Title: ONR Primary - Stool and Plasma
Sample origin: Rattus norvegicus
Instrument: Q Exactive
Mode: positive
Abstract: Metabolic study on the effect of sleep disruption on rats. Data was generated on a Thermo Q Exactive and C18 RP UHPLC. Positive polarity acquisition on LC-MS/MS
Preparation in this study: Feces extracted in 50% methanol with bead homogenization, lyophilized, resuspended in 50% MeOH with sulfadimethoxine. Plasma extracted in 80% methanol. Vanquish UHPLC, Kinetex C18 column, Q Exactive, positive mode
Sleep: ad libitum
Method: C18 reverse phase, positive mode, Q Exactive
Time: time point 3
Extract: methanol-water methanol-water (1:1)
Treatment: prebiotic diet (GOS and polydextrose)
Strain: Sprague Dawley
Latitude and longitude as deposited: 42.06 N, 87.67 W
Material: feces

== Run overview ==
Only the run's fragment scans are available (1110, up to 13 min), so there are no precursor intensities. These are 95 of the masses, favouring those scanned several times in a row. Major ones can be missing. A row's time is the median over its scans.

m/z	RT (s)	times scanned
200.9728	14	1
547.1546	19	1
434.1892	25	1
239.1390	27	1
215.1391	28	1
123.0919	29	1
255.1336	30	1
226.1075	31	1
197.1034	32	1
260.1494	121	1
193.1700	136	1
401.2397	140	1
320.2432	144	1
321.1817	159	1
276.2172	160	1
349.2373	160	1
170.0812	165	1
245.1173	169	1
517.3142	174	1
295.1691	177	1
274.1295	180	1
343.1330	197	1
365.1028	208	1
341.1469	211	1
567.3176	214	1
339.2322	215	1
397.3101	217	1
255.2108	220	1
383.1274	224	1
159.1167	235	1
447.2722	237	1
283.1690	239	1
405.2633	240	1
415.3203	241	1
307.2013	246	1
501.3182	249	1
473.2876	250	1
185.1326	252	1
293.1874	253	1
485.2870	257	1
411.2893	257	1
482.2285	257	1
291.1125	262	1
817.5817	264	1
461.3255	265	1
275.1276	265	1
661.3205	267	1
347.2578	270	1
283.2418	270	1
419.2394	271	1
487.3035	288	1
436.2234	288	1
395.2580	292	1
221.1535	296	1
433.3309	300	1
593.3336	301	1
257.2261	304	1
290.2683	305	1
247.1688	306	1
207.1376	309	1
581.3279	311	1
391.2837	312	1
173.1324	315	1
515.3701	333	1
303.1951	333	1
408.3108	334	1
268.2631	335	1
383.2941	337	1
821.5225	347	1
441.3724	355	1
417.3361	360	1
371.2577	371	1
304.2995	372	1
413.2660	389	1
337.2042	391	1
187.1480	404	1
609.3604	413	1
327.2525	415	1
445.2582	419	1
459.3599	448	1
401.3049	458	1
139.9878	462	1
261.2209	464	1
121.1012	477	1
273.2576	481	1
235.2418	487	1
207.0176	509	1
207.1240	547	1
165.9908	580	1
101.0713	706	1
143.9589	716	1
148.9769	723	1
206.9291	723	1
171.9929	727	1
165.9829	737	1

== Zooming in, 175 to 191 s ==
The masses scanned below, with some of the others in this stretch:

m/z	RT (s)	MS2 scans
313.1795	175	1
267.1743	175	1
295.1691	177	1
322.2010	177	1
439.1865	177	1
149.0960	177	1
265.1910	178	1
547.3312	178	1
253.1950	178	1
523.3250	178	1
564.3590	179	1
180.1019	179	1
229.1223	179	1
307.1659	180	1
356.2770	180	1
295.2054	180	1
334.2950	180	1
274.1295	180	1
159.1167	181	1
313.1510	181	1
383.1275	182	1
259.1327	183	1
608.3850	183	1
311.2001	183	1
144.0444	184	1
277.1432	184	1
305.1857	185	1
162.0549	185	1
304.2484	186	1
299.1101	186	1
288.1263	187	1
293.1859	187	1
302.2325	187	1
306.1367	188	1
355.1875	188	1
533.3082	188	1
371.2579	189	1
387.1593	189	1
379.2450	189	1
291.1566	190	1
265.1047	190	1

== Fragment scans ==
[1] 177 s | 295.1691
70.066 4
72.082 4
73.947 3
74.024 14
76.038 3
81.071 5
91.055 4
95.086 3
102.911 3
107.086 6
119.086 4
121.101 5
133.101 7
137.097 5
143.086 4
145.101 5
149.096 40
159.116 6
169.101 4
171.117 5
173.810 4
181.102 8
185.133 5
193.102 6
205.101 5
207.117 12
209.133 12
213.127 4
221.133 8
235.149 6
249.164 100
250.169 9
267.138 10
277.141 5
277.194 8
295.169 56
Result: Composition C20H23O2+; not identified further. Estimated probability 1.00.
Peaks:
  81.071: C6H9+
  91.055: C7H7+
  107.086: C8H11+
  133.101: C10H13+
  137.097: C9H13O+
  143.086: C11H11+
  145.101: C11H13+
  149.096: C10H13O+
  159.116: C12H15+
  171.117: C13H15+
  181.102: C14H13+
  185.133: C14H17+
  193.102: C15H13+
  205.101: C16H13+ (C4H10O2 lost)
  207.117: C16H15+ (C4H8O2 lost)
  209.133: C16H17+ (C4H6O2 lost)
  213.127: C15H17O+ (C5H6O lost)
  221.133: C17H17+ (C3H6O2 lost)
  235.149: C18H19+ (C2H4O2 lost)
  249.164: C19H21+ (CH2O2 lost)
  267.138: C18H19O2+ (C2H4 lost)
  295.169: C20H23O2+ (precursor)

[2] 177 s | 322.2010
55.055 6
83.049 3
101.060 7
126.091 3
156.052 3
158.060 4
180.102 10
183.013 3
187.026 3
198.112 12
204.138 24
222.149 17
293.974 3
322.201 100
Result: Composition C18H28NO4+; not identified further. Estimated probability 0.97.
Peaks:
  55.055: C4H7+
  83.049: C5H7O+
  101.060: C5H9O2+
  126.091: C7H12NO+
  158.060: C10H8NO+
  180.102: C10H14NO2+
  198.112: C10H16NO3+
  204.138: C13H18NO+
  222.149: C13H20NO2+
  322.201: C18H28NO4+ (precursor)

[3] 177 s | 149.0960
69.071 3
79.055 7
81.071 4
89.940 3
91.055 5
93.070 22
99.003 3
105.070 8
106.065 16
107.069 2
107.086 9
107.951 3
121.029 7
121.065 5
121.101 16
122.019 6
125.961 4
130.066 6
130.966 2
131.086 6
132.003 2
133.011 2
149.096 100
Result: Composition C10H13O+; not identified further. Estimated probability 1.00.
Peaks:
  69.071: C5H9+ (C5H4O lost)
  79.055: C6H7+ (C4H6O lost)
  81.071: C6H9+ (C4H4O lost)
  91.055: C7H7+ (C3H6O lost)
  93.070: C7H9+ (C3H4O lost)
  105.070: C8H9+ (C2H4O lost)
  107.086: C8H11+ (C2H2O lost)
  121.065: C8H9O+ (C2H4 lost)
  131.086: C10H11+ (H2O lost)
  149.096: C10H13O+ (precursor)
Structure candidates for C10H14O2 [M+H-H2O]+, most likely first:
  0.11 Perillic acid, C=C(C)C1CC=C(C(=O)O)CC1
  0.89 not listed

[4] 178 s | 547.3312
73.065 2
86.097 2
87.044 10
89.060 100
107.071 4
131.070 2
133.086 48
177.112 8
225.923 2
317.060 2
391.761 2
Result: Likely dodecaethylene glycol, OCCOCCOCCOCCOCCOCCOCCOCCOCCOCCOCCOCCO (C24H50O13, [M+H]+). Estimated probability 0.84.
Peaks:
  87.044: C4H7O2+
  89.060: C4H9O2+ from *CCOCCO
  107.071: C4H11O3+ from *OCCOCCO
  133.086: C6H13O3+ from *CCOCCOCCO
  177.112: C8H17O4+ from *CCOCCOCCOCCO
Structure candidates for C24H50O13 [M+H]+, most likely first:
  0.84 dodecaethylene glycol, OCCOCCOCCOCCOCCOCCOCCOCCOCCOCCOCCOCCO
  0.16 not listed

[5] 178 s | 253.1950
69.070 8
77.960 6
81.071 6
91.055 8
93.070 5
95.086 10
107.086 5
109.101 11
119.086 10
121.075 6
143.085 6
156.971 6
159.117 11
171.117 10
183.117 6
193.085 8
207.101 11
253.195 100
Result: Ion formula probably C19H25+. Estimated probability 0.75.
Peaks:
  69.070: C5H9+
  81.071: C6H9+
  91.055: C7H7+
  93.070: C7H9+
  95.086: C7H11+
  107.086: C8H11+
  109.101: C8H13+
  119.086: C9H11+
  143.085: C11H11+
  159.117: C12H15+ (C7H10 lost)
  171.117: C13H15+ (C6H10 lost)
  183.117: C14H15+ (C5H10 lost)
  253.195: C19H25+ (precursor)

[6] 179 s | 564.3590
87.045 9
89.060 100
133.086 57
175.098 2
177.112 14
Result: Comes out with scan 4, and the two masses fit one molecule, C24H50O13, as [M+H]+ there and [M+NH4]+ here. C24H50O13, [M+NH4]+: dodecaethylene glycol or an isomer (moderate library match). OCCOCCOCCOCCOCCOCCOCCOCCOCCOCCOCCOCCO.
Peaks:
  87.045: C4H7O2+
  89.060: C4H9O2+
  133.086: C6H13O3+
  177.112: C8H17O4+

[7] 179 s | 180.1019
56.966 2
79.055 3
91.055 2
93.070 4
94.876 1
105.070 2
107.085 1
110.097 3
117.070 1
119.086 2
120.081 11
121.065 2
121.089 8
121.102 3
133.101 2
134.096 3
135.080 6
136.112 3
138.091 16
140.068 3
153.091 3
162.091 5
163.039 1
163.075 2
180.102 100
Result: Composition C10H14NO2+; not identified further. Estimated probability 0.99.
Peaks:
  79.055: C6H7+
  91.055: C7H7+ (C3H7NO2 lost)
  93.070: C7H9+ (C3H5NO2 lost)
  105.070: C8H9+ (C2H5NO2 lost)
  107.085: C8H11+ (C2H3NO2 lost)
  110.097: C7H12N+ (C3H2O2 lost)
  117.070: C9H9+ (CH5NO2 lost)
  119.086: C9H11+ (CH3NO2 lost)
  120.081: C8H10N+ (C2H4O2 lost)
  121.065: C8H9O+ (C2H5NO lost)
  134.096: C9H12N+ (CH2O2 lost)
  135.080: C9H11O+ (CH3NO lost)
  136.112: C9H14N+ (CO2 lost)
  138.091: C8H12NO+ (C2H2O lost)
  153.091: C9H13O2+ (HCN lost)
  162.091: C10H12NO+ (H2O lost)
  163.075: C10H11O2+ (NH3 lost)
  180.102: C10H14NO2+ (precursor)

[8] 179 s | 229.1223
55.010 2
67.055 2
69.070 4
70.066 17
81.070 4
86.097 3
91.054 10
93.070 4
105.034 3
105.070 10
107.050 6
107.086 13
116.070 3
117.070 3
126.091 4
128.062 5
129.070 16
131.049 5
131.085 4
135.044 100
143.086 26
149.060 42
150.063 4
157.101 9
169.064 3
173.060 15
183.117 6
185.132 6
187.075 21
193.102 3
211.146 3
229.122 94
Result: Precursor ion composition C15H17O2+; no structure assigned.
Peaks:
  81.070: C6H9+
  91.054: C7H7+
  93.070: C7H9+
  105.070: C8H9+
  107.050: C7H7O+
  107.086: C8H11+
  129.070: C10H9+
  131.049: C9H7O+ (C6H10O lost)
  135.044: C8H7O2+ (C7H10 lost)
  143.086: C11H11+ (C4H6O2 lost)
  149.060: C9H9O2+ (C6H8 lost)
  157.101: C12H13+ (C3H4O2 lost)
  173.060: C11H9O2+ (C4H8 lost)
  183.117: C14H15+ (CH2O2 lost)
  185.132: C14H17+ (CO2 lost)
  187.075: C12H11O2+ (C3H6 lost)
  229.122: C15H17O2+ (precursor)

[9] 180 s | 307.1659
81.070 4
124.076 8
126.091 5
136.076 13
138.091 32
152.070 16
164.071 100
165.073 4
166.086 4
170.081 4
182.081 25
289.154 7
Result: Composition C16H23N2O4+; not identified further. Estimated probability 0.99.
Peaks:
  81.070: C6H9+
  124.076: C7H10NO+
  126.091: C7H12NO+
  136.076: C8H10NO+
  138.091: C8H12NO+
  152.070: C8H10NO2+
  164.071: C9H10NO2+
  170.081: C8H12NO3+
  182.081: C9H12NO3+
  289.154: C16H21N2O3+ (H2O lost)

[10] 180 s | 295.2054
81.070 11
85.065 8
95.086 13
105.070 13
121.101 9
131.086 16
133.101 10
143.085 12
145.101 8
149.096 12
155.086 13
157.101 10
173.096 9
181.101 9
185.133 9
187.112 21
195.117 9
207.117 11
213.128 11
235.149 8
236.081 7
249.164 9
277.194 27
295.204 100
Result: Composition C21H27O+; not identified further. Estimated probability 0.99.
Peaks:
  81.070: C6H9+
  85.065: C5H9O+
  95.086: C7H11+
  105.070: C8H9+
  131.086: C10H11+
  133.101: C10H13+
  143.085: C11H11+
  145.101: C11H13+
  149.096: C10H13O+
  155.086: C12H11+
  157.101: C12H13+
  173.096: C12H13O+
  181.101: C14H13+
  185.133: C14H17+
  187.112: C13H15O+
  195.117: C15H15+
  207.117: C16H15+ (C5H12O lost)
  213.128: C15H17O+ (C6H10 lost)
  235.149: C18H19+ (C3H8O lost)
  249.164: C19H21+ (C2H6O lost)
  295.204: C21H27O+ (precursor)

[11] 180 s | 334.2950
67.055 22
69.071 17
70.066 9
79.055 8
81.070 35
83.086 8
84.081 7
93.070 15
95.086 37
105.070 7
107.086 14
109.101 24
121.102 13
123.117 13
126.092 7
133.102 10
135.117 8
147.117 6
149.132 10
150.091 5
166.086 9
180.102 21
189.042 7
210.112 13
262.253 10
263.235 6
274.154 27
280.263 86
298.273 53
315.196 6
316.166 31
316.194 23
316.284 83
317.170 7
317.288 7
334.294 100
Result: Ion formula probably C18H40NO4+. Estimated probability 0.70.
Peaks:
  67.055: C5H7+
  69.071: C5H9+
  70.066: C4H8N+
  79.055: C6H7+
  81.070: C6H9+
  83.086: C6H11+
  84.081: C5H10N+
  93.070: C7H9+
  95.086: C7H11+
  105.070: C8H9+
  107.086: C8H11+
  109.101: C8H13+
  123.117: C9H15+
  126.092: C7H12NO+
  133.102: C10H13+
  135.117: C10H15+
  147.117: C11H15+
  149.132: C11H17+
  262.253: C18H32N+
  280.263: C18H34NO+ (3 H2O lost)
  298.273: C18H36NO2+ (2 H2O lost)
  316.284: C18H38NO3+ (H2O lost)
  334.294: C18H40NO4+ (precursor)

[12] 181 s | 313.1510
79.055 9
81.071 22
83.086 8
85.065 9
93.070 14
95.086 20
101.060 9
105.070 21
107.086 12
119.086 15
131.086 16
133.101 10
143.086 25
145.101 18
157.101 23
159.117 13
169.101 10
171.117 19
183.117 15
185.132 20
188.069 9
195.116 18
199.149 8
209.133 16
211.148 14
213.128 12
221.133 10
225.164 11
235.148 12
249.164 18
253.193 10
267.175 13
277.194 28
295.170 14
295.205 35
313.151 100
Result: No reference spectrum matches. Formula: undetermined. Low-mass fragments fit 171.117 C13H15+, 169.101 C13H13+, 159.117 C12H15+, 157.101 C12H13+, 145.101 C11H13+, 143.086 C11H11+, 133.101 C10H13+, 131.086 C10H11+, 119.086 C9H11+, 107.086 C8H11+, 105.070 C8H9+, 95.086 C7H11+, 93.070 C7H9+, 79.055 C6H7+.

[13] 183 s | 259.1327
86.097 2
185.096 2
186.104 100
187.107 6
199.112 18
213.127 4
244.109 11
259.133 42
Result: Composition C16H19O3+; not identified further. Estimated probability 0.99.
Peaks:
  186.104: C13H14O+•
  199.112: C14H15O+ (C2H4O2 lost)
  244.109: C15H16O3+•
  259.133: C16H19O3+ (precursor)

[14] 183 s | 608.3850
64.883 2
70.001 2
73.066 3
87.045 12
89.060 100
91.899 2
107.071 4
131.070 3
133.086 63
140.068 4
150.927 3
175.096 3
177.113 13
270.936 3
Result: Best structure, with high confidence: HO-PEG13-OH, OCCOCCOCCOCCOCCOCCOCCOCCOCCOCCOCCOCCOCCO (C26H54O14, [M+NH4]+). Estimated probability 0.96.
Peaks:
  87.045: C4H7O2+
  89.060: C4H9O2+ from *CCOCCO
  107.071: C4H11O3+ from *OCCOCCO
  133.086: C6H13O3+ from *CCOCCOCCO
  177.113: C8H17O4+ from *CCOCCOCCOCCO
Structure candidates for C26H54O14 [M+NH4]+, most likely first:
  0.96 HO-PEG13-OH, OCCOCCOCCOCCOCCOCCOCCOCCOCCOCCOCCOCCOCCO
  0.04 not listed

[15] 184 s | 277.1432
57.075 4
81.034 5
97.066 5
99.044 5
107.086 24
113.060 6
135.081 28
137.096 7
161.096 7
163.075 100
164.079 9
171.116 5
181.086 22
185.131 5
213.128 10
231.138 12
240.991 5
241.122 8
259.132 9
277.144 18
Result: Composition C16H21O4+; not identified further. Estimated probability 1.00.
Peaks:
  81.034: C5H5O+
  97.066: C6H9O+
  99.044: C5H7O2+
  107.086: C8H11+
  113.060: C6H9O2+
  135.081: C9H11O+
  137.096: C9H13O+
  161.096: C11H13O+
  163.075: C10H11O2+
  171.116: C13H15+
  181.086: C10H13O3+ (C6H8O lost)
  213.128: C15H17O+ (CH2O2 + H2O lost)
  231.138: C15H19O2+ (CH2O2 lost)
  241.122: C16H17O2+ (2 H2O lost)
  277.144: C16H21O4+ (precursor)
Structure candidates for C16H20O4 [M+H]+, most likely first:
  0.15 CC1=C(C)C(=O)C(CCC2(C)CCC(=O)O2)=C(C)C1=O
  0.09 CC(=CCC1=C(C)C(=O)C(C)=C(C)C1=O)CCC(=O)O
  0.76 not listed

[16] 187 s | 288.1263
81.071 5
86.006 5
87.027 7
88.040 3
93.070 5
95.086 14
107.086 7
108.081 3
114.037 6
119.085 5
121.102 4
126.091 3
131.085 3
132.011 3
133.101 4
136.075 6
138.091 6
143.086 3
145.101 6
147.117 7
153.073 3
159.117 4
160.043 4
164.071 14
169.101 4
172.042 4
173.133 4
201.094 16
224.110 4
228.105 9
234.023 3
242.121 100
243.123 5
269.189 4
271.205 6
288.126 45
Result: Composition C13H22NO4S+; not identified further. Estimated probability 0.99. Likely class: Carboxylic acids and derivatives.
Peaks:
  81.071: C6H9+
  86.006: C3H4NS+
  87.027: C4H7S+
  93.070: C7H9+
  95.086: C7H11+
  107.086: C8H11+
  114.037: C5H8NS+
  119.085: C9H11+
  133.101: C10H13+
  136.075: C8H10NO+
  138.091: C8H12NO+
  145.101: C11H13+
  147.117: C11H15+
  159.117: C12H15+
  164.071: C9H10NO2+
  201.094: C10H17O2S+ (C3H5NO2 lost)
  228.105: C11H18NO2S+ (C2H4O2 lost)
  242.121: C12H20NO2S+ (CH2O2 lost)
  288.126: C13H22NO4S+ (precursor)

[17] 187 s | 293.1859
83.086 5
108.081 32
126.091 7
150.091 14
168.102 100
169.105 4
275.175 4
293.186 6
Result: Composition C16H25N2O3+; not identified further. Estimated probability 0.98.
Peaks:
  83.086: C6H11+
  108.081: C7H10N+
  126.091: C7H12NO+
  150.091: C9H12NO+
  168.102: C9H14NO2+
  275.175: C16H23N2O2+ (H2O lost)
  293.186: C16H25N2O3+ (precursor)

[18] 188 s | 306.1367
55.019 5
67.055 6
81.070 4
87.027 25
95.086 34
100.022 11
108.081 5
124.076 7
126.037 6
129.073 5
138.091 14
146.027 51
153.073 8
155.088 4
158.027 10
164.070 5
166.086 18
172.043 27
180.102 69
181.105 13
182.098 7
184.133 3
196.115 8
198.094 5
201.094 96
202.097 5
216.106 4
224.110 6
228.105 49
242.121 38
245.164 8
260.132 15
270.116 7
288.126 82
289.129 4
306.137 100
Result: C13H24NO5S+; most likely C13H23NO5S as [M+H]+. No structure assigned. Estimated probability 0.97.
Peaks:
  55.019: C3H3O+
  67.055: C5H7+
  81.070: C6H9+
  87.027: C4H7S+
  95.086: C7H11+
  100.022: C4H6NS+
  108.081: C7H10N+
  124.076: C7H10NO+
  126.037: C6H8NS+
  129.073: C7H13S+
  138.091: C8H12NO+
  146.027: C5H8NO2S+
  153.073: C9H13S+
  155.088: C9H15S+
  158.027: C6H8NO2S+
  164.070: C9H10NO2+
  166.086: C9H12NO2+
  172.043: C7H10NO2S+
  180.102: C10H14NO2+
  196.115: C11H18NS+
  198.094: C10H16NOS+
  201.094: C10H17O2S+
  216.106: C10H18NO2S+ (C3H6O3 lost)
  224.110: C12H18NOS+
  228.105: C11H18NO2S+ (C2H6O3 lost)
  242.121: C12H20NO2S+ (CH2O2 + H2O lost)
  260.132: C12H22NO3S+ (CH2O2 lost)
  270.116: C13H20NO3S+ (2 H2O lost)
  288.126: C13H22NO4S+ (H2O lost)
  306.137: C13H24NO5S+ (precursor)

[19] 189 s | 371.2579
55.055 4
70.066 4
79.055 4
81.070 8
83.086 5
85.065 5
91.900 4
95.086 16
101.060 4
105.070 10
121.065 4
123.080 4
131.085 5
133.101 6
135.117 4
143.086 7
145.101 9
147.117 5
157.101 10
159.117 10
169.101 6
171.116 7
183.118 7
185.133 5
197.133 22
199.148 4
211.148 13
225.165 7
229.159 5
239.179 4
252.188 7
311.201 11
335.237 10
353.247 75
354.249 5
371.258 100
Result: C24H35O3+; most likely C24H38O5 as [M+H-2H2O]+. No structure assigned. Estimated probability 0.76. Likely class: Steroids and steroid derivatives.
Peaks:
  55.055: C4H7+
  79.055: C6H7+
  81.070: C6H9+
  83.086: C6H11+
  85.065: C5H9O+
  95.086: C7H11+
  101.060: C5H9O2+
  105.070: C8H9+
  121.065: C8H9O+
  123.080: C8H11O+
  131.085: C10H11+
  133.101: C10H13+
  135.117: C10H15+
  143.086: C11H11+
  145.101: C11H13+
  147.117: C11H15+
  157.101: C12H13+
  159.117: C12H15+
  169.101: C13H13+
  171.116: C13H15+
  183.118: C14H15+
  185.133: C14H17+
  197.133: C15H17+
  199.148: C15H19+
  211.148: C16H19+
  225.165: C17H21+
  229.159: C16H21O+
  239.179: C18H23+
  311.201: C21H27O2+ (C3H8O lost)
  335.237: C24H31O+ (2 H2O lost)
  353.247: C24H33O2+ (H2O lost)
  371.258: C24H35O3+ (precursor)
Structure candidates for C24H38O5 [M+H-2H2O]+, most likely first:
  0.12 CC(CCC(=O)O)C1CCC2C3C(=CC(O)C12C)C1(C)CCC(O)CC1CC3O
  0.10 CC(CCC(=O)O)C1CCC2C3C(=O)C(O)C4CC(O)CCC4(C)C3CCC12C
  0.03 CC(CCC(=O)O)C1CCC2C3C(O)C=C4CC(O)CCC4(C)C3C(O)CC12C
  0.75 not listed

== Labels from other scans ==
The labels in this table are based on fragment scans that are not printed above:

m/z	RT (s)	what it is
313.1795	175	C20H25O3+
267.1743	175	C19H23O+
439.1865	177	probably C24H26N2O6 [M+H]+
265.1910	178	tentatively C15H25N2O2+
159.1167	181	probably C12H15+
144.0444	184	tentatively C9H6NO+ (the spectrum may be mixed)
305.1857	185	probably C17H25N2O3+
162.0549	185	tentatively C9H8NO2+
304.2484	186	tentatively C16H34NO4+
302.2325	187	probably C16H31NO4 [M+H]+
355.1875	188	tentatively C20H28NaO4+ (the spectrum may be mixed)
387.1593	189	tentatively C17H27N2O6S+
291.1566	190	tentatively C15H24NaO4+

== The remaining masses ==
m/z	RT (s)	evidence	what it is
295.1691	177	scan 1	C20H23O2+
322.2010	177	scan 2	C18H28NO4+
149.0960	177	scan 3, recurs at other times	C10H13O+ (perhaps background, or a peak's tail)
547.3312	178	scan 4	likely dodecaethylene glycol, C24H50O13 [M+H]+, usually a lab contaminant
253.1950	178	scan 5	tentatively C19H25+
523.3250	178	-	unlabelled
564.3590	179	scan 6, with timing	probably [M+NH4]+ of the molecule that gives 547.3312 (likely dodecaethylene glycol), usually a lab contaminant
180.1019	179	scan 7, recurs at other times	C10H14NO2+ (perhaps background, or a peak's tail)
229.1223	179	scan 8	C15H17O2+
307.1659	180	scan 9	C16H23N2O4+
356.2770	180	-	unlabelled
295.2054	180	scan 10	C21H27O+
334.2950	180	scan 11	tentatively C18H40NO4+
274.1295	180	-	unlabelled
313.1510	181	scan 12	unlabelled
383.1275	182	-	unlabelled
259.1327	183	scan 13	C16H19O3+
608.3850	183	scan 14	HO-PEG13-OH, C26H54O14 [M+NH4]+, usually a lab contaminant
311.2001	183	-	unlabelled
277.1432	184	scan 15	C16H21O4+
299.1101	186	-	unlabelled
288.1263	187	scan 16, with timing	probably [M+H-H2O]+ of the molecule that gives 306.1367 (C13H23NO5S)
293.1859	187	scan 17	C16H25N2O3+
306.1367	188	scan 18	probably C13H23NO5S [M+H]+
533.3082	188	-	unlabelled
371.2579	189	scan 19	probably C24H38O5 [M+H-2H2O]+
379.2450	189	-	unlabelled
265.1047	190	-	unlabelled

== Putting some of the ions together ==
- At 178 s, 2 masses probably come from one molecule, likely dodecaethylene glycol (C24H50O13), usually a lab contaminant: 547.3312 [M+H]+ and 564.3590 [M+NH4]+.
- At 188 s, 2 masses probably come from one molecule, C13H23NO5S: 306.1367 [M+H]+ and 288.1263 [M+H-H2O]+.